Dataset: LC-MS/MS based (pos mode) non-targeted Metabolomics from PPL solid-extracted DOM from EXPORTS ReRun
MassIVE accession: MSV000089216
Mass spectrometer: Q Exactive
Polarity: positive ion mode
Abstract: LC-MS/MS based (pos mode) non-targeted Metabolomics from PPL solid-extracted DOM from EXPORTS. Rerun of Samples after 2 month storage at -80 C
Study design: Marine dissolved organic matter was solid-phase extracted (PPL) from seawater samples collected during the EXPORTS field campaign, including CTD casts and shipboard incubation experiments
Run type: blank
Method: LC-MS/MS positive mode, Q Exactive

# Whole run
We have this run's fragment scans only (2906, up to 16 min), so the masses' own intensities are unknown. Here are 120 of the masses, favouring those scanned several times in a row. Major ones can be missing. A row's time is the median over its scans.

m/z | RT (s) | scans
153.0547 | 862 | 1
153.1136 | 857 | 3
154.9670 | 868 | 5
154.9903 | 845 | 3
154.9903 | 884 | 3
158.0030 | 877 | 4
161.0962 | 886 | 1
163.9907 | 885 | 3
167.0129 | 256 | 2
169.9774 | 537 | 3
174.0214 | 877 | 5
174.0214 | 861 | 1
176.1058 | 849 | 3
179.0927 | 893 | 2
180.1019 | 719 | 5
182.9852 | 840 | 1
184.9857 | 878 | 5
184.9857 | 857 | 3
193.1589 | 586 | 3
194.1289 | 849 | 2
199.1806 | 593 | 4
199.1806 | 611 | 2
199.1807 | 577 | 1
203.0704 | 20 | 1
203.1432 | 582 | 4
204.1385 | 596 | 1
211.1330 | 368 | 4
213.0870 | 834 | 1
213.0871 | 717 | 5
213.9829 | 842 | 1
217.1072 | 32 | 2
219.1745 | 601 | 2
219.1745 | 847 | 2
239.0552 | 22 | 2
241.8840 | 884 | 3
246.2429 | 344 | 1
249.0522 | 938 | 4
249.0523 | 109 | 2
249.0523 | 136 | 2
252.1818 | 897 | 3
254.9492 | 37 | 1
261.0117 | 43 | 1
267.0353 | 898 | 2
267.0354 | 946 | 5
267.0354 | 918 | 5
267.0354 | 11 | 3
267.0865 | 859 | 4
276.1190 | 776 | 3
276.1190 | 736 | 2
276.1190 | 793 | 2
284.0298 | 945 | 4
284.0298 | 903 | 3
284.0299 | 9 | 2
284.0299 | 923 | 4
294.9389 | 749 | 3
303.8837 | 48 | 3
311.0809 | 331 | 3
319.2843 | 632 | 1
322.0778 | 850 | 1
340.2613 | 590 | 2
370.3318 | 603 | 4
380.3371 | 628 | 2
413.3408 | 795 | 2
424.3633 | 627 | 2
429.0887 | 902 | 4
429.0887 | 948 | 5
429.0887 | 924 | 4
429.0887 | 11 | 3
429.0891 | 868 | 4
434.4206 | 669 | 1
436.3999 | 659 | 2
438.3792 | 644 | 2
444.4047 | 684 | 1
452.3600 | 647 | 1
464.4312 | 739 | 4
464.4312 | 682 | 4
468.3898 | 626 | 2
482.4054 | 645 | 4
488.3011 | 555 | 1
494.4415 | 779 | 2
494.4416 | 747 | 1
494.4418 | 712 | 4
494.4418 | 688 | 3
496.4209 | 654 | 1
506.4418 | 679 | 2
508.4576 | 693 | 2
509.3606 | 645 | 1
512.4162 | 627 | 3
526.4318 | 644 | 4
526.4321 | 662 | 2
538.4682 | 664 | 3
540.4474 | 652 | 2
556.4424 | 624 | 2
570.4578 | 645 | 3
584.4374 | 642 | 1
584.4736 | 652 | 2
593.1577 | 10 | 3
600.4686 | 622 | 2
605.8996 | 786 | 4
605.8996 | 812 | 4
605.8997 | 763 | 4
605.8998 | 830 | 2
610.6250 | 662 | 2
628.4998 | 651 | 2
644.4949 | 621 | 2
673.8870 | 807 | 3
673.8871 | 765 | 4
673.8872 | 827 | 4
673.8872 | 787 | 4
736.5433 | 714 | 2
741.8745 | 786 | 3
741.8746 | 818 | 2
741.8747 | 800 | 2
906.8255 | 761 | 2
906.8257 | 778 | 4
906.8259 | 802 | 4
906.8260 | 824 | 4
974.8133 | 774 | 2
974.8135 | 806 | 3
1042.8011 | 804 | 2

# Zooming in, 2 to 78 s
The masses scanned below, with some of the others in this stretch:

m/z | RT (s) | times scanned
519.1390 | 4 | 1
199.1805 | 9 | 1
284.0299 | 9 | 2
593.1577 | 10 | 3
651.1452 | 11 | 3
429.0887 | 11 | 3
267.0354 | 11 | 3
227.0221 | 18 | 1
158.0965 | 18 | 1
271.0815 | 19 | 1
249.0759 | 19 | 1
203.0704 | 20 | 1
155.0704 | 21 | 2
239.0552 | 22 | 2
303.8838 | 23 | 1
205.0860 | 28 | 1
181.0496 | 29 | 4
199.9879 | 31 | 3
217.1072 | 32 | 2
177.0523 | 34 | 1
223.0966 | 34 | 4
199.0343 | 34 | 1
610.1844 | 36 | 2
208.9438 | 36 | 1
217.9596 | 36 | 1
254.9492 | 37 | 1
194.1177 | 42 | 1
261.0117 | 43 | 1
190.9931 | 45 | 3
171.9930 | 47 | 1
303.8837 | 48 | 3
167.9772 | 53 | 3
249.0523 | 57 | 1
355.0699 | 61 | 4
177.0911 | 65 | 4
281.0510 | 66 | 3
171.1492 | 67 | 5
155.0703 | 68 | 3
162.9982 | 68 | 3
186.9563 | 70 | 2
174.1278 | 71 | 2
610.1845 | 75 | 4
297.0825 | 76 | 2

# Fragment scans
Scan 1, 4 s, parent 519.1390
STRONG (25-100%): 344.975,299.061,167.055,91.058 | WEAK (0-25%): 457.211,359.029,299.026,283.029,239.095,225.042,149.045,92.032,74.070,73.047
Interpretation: Reads as siloxane background ion. Estimated probability 0.95.

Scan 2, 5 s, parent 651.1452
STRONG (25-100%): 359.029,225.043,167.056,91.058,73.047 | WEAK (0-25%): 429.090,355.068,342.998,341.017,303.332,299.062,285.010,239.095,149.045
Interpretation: Reads as siloxane background ion. Estimated probability 0.95.

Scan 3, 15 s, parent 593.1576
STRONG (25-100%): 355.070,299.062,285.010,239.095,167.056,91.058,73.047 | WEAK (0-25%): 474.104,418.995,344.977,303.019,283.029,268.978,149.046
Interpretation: Reads as siloxane background ion. Estimated probability 0.95.

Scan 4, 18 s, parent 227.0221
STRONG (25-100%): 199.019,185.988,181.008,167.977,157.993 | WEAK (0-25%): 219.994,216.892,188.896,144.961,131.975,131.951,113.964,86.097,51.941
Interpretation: Reads as inorganic or metal-containing ion. Estimated probability 0.65.

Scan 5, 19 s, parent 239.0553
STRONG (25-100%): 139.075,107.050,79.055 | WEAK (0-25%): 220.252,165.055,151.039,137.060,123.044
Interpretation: The ion is C11H11O6+. Estimated probability 0.99.
Peak assignments: 151.039 C8H7O3+ (loss of C3H4O3); 139.075 C8H11O2+ (loss of C3O4); 137.060 C8H9O2+ (loss of C3H2O4); 123.044 C7H7O2+ (loss of C4H4O4); 107.050 C7H7O+ (loss of C4H4O5); 79.055 C6H7+ (loss of C5H4O6)

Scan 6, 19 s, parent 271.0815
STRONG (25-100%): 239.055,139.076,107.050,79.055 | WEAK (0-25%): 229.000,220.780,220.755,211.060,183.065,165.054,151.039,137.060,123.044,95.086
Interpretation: Likely formula C12H14O7 ([M+H]+, ion C12H15O7+). Estimated probability 0.95.
Peak assignments: 239.055 C11H11O6+ (loss of CH4O); 211.060 C10H11O5+ (loss of C2H4O2); 183.065 C9H11O4+ (loss of C3H4O3); 165.054 C9H9O3+ (loss of C3H6O4); 151.039 C8H7O3+ (loss of C4H8O4); 139.076 C8H11O2+ (loss of C4H4O5); 137.060 C8H9O2+ (loss of C4H6O5); 123.044 C7H7O2+ (loss of C5H8O5); 107.050 C7H7O+ (loss of C5H8O6); 79.055 C6H7+ (loss of C6H8O7)

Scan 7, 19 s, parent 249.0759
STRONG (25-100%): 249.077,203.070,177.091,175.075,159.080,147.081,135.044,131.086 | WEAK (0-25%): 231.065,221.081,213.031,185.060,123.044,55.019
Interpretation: The ion is C13H13O5+. Estimated probability 1.00.
Peak assignments: 249.077 C13H13O5+ precursor; 231.065 C13H11O4+ (loss of H2O); 221.081 C12H13O4+ (loss of CO); 203.070 C12H11O3+ (loss of CH2O2); 185.060 C12H9O2+ (loss of CH2O2 + H2O); 177.091 C11H13O2+ (loss of C2O3); 175.075 C11H11O2+ (loss of C2H2O3); 159.080 C11H11O+ (loss of C2H2O4); 147.081 C10H11O+ (loss of C3H2O4); 135.044 C8H7O2+ (loss of C5H6O3); 131.086 C10H11+ (loss of C3H2O5); 123.044 C7H7O2+ (loss of C6H6O3); 55.019 C3H3O+ (loss of C10H10O4)

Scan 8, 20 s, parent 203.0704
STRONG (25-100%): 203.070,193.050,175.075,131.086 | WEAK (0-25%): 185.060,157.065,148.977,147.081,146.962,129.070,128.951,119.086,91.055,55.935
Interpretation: The ion is C12H11O3+. Estimated probability 1.00.
Peak assignments: 203.070 C12H11O3+ precursor; 185.060 C12H9O2+ (loss of H2O); 175.075 C11H11O2+ (loss of CO); 157.065 C11H9O+ (loss of CH2O2); 147.081 C10H11O+ (loss of C2O2); 131.086 C10H11+ (loss of C2O3); 129.070 C10H9+ (loss of C2H2O3); 119.086 C9H11+ (loss of C3O3); 91.055 C7H7+ (loss of C5H4O3)

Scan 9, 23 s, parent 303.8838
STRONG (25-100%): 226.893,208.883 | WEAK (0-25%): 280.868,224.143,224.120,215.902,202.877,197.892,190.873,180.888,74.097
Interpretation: Reads as inorganic or metal-containing ion. Estimated probability 0.80.

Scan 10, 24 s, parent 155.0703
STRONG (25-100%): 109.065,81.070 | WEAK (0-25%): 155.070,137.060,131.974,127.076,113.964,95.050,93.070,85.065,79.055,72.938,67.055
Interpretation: The ion is C8H11O3+. Estimated probability 0.99.
Peak assignments: 155.070 C8H11O3+ precursor; 137.060 C8H9O2+ (loss of H2O); 109.065 C7H9O+ (loss of CH2O2); 95.050 C6H7O+ (loss of C2H4O2); 93.070 C7H9+ (loss of CH2O3); 85.065 C5H9O+ (loss of C3H2O2); 81.070 C6H9+ (loss of C2H2O3); 79.055 C6H7+ (loss of C2H4O3)

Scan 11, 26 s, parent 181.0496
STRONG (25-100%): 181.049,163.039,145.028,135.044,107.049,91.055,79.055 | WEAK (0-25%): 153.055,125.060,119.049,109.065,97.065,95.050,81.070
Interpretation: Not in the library, but it fragments like Cantharidin (CC12C(=O)OC(=O)C1(C)C1CCC2O1) offset by -16.0313 = -CH4. That gives C9H8O4 ([M+H]+). The formula is firmer than the structure.
Peak assignments: 181.049 C9H9O4+ precursor; 163.039 C9H7O3+ (loss of H2O); 153.055 C8H9O3+ (loss of CO); 135.044 C8H7O2+ (loss of CH2O2); 125.060 C7H9O2+ (loss of C2O2); 109.065 C7H9O+ (loss of C2O3); 107.049 C7H7O+ (loss of C2H2O3); 95.050 C6H7O+ (loss of C3H2O3); 91.055 C7H7+ (loss of C2H2O4); 81.070 C6H9+ (loss of C3O4); 79.055 C6H7+ (loss of C3H2O4)

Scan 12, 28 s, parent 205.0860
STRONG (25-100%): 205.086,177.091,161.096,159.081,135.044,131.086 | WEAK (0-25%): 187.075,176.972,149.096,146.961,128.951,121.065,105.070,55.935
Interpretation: The ion is C12H13O3+. Estimated probability 1.00.
Peak assignments: 205.086 C12H13O3+ precursor; 177.091 C11H13O2+ (loss of CO); 161.096 C11H13O+ (loss of CO2); 159.081 C11H11O+ (loss of CH2O2); 149.096 C10H13O+ (loss of C2O2); 135.044 C8H7O2+ (loss of C4H6O); 131.086 C10H11+ (loss of C2H2O3); 121.065 C8H9O+ (loss of C4H4O2); 105.070 C8H9+ (loss of C4H4O3)

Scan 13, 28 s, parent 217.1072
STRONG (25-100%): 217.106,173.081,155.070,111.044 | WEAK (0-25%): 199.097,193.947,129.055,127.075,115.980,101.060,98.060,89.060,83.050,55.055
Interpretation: [M+H]+ of C10H16O5; a weak lead is Lactone G (AA-DEG), O=C1CCCCC(=O)OCCOCCO1 or something close to it. Estimated probability 0.60.
Peak assignments: 217.106 C10H17O5+ precursor; 199.097 C10H15O4+ (loss of H2O); 173.081 C8H13O4+ (loss of C2H4O); 155.070 C8H11O3+ (loss of C2H6O2); 129.055 C6H9O3+ (loss of C4H8O2); 127.075 C7H11O2+ (loss of C3H6O3); 111.044 C6H7O2+ (loss of C4H10O3); 101.060 C5H9O2+ (loss of C5H8O3); 89.060 C4H9O2+ (loss of C6H8O3); 83.050 C5H7O+ (loss of C5H10O4); 55.055 C4H7+ (loss of C6H10O5)
Candidates for C10H16O5 [M+H]+, with the chance of each: Lactone G (AA-DEG), O=C1CCCCC(=O)OCCOCCO1: 0.30; other: 0.70

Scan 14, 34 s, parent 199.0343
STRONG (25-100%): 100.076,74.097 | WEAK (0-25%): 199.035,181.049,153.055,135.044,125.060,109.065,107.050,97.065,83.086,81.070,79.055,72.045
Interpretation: By mass alone: 72.045 C3H6NO+.

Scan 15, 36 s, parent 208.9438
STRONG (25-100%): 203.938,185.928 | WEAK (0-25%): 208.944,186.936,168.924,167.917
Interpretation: Reads as inorganic or metal-containing ion. Estimated probability 0.80.

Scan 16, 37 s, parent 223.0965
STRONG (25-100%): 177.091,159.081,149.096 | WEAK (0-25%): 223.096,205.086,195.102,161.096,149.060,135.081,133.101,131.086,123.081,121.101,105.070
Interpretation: Likely formula C12H14O4 ([M+H]+, ion C12H15O4+). Estimated probability 0.85.
Peak assignments: 223.096 C12H15O4+ precursor; 205.086 C12H13O3+ (loss of H2O); 195.102 C11H15O3+ (loss of CO); 177.091 C11H13O2+ (loss of CH2O2); 161.096 C11H13O+ (loss of CH2O3); 159.081 C11H11O+ (loss of CH2O2 + H2O); 149.096 C10H13O+ (loss of C2H2O3); 149.060 C9H9O2+ (loss of C3H6O2); 135.081 C9H11O+ (loss of C3H4O3); 133.101 C10H13+ (loss of C2H2O4); 131.086 C10H11+ (loss of C2H4O4); 123.081 C8H11O+ (loss of C4H4O3); 121.101 C9H13+ (loss of C3H2O4); 105.070 C8H9+ (loss of C4H6O4)

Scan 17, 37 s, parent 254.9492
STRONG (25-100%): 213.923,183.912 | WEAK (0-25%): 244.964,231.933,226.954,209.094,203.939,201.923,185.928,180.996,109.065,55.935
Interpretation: Reads as inorganic or metal-containing ion. Estimated probability 0.80.

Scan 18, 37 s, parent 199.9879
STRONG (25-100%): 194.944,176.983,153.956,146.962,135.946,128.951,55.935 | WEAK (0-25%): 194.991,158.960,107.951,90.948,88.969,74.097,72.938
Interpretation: Reads as inorganic or metal-containing ion. Estimated probability 0.80.

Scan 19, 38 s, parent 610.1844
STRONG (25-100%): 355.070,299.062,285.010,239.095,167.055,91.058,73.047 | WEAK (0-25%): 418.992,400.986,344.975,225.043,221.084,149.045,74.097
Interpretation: Reads as siloxane background ion. Estimated probability 0.95.

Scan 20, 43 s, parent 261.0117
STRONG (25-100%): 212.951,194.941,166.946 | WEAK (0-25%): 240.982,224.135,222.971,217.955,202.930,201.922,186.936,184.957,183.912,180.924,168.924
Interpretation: Reads as inorganic or metal-containing ion. Estimated probability 0.80.

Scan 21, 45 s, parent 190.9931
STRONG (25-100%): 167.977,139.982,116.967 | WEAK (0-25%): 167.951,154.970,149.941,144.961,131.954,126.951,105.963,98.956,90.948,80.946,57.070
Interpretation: Reads as inorganic or metal-containing ion. Estimated probability 0.80.

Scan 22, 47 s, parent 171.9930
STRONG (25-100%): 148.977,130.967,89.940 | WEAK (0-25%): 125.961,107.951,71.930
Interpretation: Reads as inorganic or metal-containing ion. Estimated probability 0.80.

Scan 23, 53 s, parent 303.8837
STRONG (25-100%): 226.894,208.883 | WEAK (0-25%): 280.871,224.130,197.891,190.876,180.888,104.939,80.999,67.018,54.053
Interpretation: Reads as inorganic or metal-containing ion. Estimated probability 0.80.

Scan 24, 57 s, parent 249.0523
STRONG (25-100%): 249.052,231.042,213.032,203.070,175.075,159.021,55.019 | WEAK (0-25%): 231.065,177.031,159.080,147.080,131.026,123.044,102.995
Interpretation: Best ion formula, uncertain: C9H14O6P+. Estimated probability 0.80.
Peak assignments: 249.052 C9H14O6P+ precursor; 231.042 C9H12O5P+ (loss of H2O); 213.032 C9H10O4P+ (loss of 2 H2O); 177.031 C6H10O4P+ (loss of C3H4O2); 159.021 C6H8O3P+ (loss of C3H6O3); 123.044 C7H7O2+ (loss of C2H7O4P); 55.019 C3H3O+ (loss of C6H11O5P)

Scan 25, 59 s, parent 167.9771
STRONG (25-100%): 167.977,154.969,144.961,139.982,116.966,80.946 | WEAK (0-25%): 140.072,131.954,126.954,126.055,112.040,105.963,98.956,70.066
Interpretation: Reads as inorganic or metal-containing ion. Estimated probability 0.80.

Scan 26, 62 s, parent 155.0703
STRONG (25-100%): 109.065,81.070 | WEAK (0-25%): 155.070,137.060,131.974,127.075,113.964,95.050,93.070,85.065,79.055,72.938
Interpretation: The ion is C8H11O3+. Estimated probability 0.99.
Peak assignments: 155.070 C8H11O3+ precursor; 137.060 C8H9O2+ (loss of H2O); 109.065 C7H9O+ (loss of CH2O2); 95.050 C6H7O+ (loss of C2H4O2); 93.070 C7H9+ (loss of CH2O3); 85.065 C5H9O+ (loss of C3H2O2); 81.070 C6H9+ (loss of C2H2O3); 79.055 C6H7+ (loss of C2H4O3)

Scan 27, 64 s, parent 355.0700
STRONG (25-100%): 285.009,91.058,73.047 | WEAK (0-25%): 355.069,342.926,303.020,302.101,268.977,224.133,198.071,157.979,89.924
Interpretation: Reads as siloxane background ion. Estimated probability 0.95.

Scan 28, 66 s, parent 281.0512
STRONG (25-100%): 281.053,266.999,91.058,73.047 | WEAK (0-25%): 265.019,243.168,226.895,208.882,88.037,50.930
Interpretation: Reads as siloxane background ion. Estimated probability 0.95.

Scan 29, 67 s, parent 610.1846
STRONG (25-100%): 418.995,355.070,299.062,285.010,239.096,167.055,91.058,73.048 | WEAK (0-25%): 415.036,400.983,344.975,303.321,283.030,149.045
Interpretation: Reads as siloxane background ion. Estimated probability 0.95.

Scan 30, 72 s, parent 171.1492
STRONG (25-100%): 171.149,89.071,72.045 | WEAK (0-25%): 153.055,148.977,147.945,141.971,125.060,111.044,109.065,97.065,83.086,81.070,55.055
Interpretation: Tentatively 3-Cyclohexyl-1,1-dimethylurea, CN(C)C(=O)NC1CCCCC1 (C9H18N2O, [M+H]+). Estimated probability 0.50.
Peak assignments: 171.149 C9H19N2O+ precursor; 97.065 C6H9O+ (loss of C3H10N2); 89.071 C3H9N2O+ (loss of C6H10); 83.086 C6H11+ (loss of C3H8N2O); 81.070 C6H9+ (loss of C3H10N2O); 72.045 C3H6NO+ (loss of C6H13N); 55.055 C4H7+ (loss of C5H12N2O)
Candidates for C9H18N2O [M+H]+, with the chance of each: 3-Cyclohexyl-1,1-dimethylurea, CN(C)C(=O)NC1CCCCC1: 0.50; other: 0.50

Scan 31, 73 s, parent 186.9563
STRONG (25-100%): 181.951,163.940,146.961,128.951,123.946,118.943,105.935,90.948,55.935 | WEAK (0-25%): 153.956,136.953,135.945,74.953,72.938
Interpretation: Reads as inorganic or metal-containing ion. Estimated probability 0.80.

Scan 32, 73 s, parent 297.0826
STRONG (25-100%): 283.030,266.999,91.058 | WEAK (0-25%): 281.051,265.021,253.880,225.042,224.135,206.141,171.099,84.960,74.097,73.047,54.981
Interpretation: Reads as iron adduct ion (FeC10H25O4S+). Estimated probability 0.68.

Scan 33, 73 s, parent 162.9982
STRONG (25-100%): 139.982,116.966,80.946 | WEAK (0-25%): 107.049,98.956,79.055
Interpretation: Reads as inorganic or metal-containing ion. Estimated probability 0.80.

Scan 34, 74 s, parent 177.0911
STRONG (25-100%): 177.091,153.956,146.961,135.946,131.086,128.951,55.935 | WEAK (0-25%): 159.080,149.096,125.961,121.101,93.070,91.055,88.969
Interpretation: Best ion formula, uncertain: C11H13O2+. Much of the strong signal is not assigned to this ion.

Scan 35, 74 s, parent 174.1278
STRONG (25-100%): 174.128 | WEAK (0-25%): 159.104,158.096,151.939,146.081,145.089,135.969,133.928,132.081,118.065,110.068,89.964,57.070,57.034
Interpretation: The ion is C12H16N+. This scan alone may not settle the call.

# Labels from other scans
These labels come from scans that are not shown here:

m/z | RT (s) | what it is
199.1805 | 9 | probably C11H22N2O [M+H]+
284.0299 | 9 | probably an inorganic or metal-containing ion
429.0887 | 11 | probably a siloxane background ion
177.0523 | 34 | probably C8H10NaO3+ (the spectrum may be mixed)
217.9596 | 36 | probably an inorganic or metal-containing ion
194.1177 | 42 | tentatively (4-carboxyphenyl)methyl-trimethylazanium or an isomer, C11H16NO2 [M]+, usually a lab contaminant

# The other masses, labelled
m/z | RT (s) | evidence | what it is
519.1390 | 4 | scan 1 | probably a siloxane background ion
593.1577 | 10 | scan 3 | probably a siloxane background ion
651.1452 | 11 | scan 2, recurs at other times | probably a siloxane background ion (perhaps background, or a peak's tail)
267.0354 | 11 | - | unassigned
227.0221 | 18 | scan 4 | probably an inorganic or metal-containing ion
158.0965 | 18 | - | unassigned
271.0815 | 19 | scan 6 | probably C12H14O7 [M+H]+
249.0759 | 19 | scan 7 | C13H13O5+
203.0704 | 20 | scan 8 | C12H11O3+
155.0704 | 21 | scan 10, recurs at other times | C8H11O3+ (perhaps background, or a peak's tail)
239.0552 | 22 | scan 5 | C11H11O6+
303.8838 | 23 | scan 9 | probably an inorganic or metal-containing ion
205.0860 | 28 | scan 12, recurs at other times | C12H13O3+ (perhaps background, or a peak's tail)
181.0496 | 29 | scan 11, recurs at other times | probably C9H8O4 [M+H]+ (perhaps background, or a peak's tail)
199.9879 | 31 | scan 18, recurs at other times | probably an inorganic or metal-containing ion (perhaps background, or a peak's tail)
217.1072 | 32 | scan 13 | tentatively Lactone G (AA-DEG) or an isomer, C10H16O5 [M+H]+, usually a lab contaminant
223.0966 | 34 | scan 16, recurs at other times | probably C12H14O4 [M+H]+ (perhaps background, or a peak's tail)
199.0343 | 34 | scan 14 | unassigned
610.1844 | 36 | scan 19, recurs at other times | probably a siloxane background ion (perhaps background, or a peak's tail)
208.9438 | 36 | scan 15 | probably an inorganic or metal-containing ion
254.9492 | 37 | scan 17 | probably an inorganic or metal-containing ion
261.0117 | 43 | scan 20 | probably an inorganic or metal-containing ion
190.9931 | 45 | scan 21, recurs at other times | probably an inorganic or metal-containing ion (perhaps background, or a peak's tail)
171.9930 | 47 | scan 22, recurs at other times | probably an inorganic or metal-containing ion (perhaps background, or a peak's tail)
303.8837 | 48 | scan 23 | probably an inorganic or metal-containing ion
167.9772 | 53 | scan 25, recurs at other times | probably an inorganic or metal-containing ion (perhaps background, or a peak's tail)
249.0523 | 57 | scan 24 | tentatively C9H14O6P+
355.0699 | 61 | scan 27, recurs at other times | probably a siloxane background ion (perhaps background, or a peak's tail)
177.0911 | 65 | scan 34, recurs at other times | tentatively C11H13O2+ (the spectrum may be mixed) (perhaps background, or a peak's tail)
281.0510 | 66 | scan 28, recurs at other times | probably a siloxane background ion (perhaps background, or a peak's tail)
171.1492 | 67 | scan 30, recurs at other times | tentatively 3-Cyclohexyl-1,1-dimethylurea, C9H18N2O [M+H]+ (perhaps background, or a peak's tail)
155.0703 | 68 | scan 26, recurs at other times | C8H11O3+ (perhaps background, or a peak's tail)
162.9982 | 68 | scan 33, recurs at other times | probably an inorganic or metal-containing ion (perhaps background, or a peak's tail)
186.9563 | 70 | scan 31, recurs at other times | probably an inorganic or metal-containing ion (perhaps background, or a peak's tail)
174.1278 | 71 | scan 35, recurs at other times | probably C12H16N+ (perhaps background, or a peak's tail)
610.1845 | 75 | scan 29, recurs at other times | probably a siloxane background ion (perhaps background, or a peak's tail)
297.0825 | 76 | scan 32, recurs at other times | probably an iron adduct ion (perhaps background, or a peak's tail)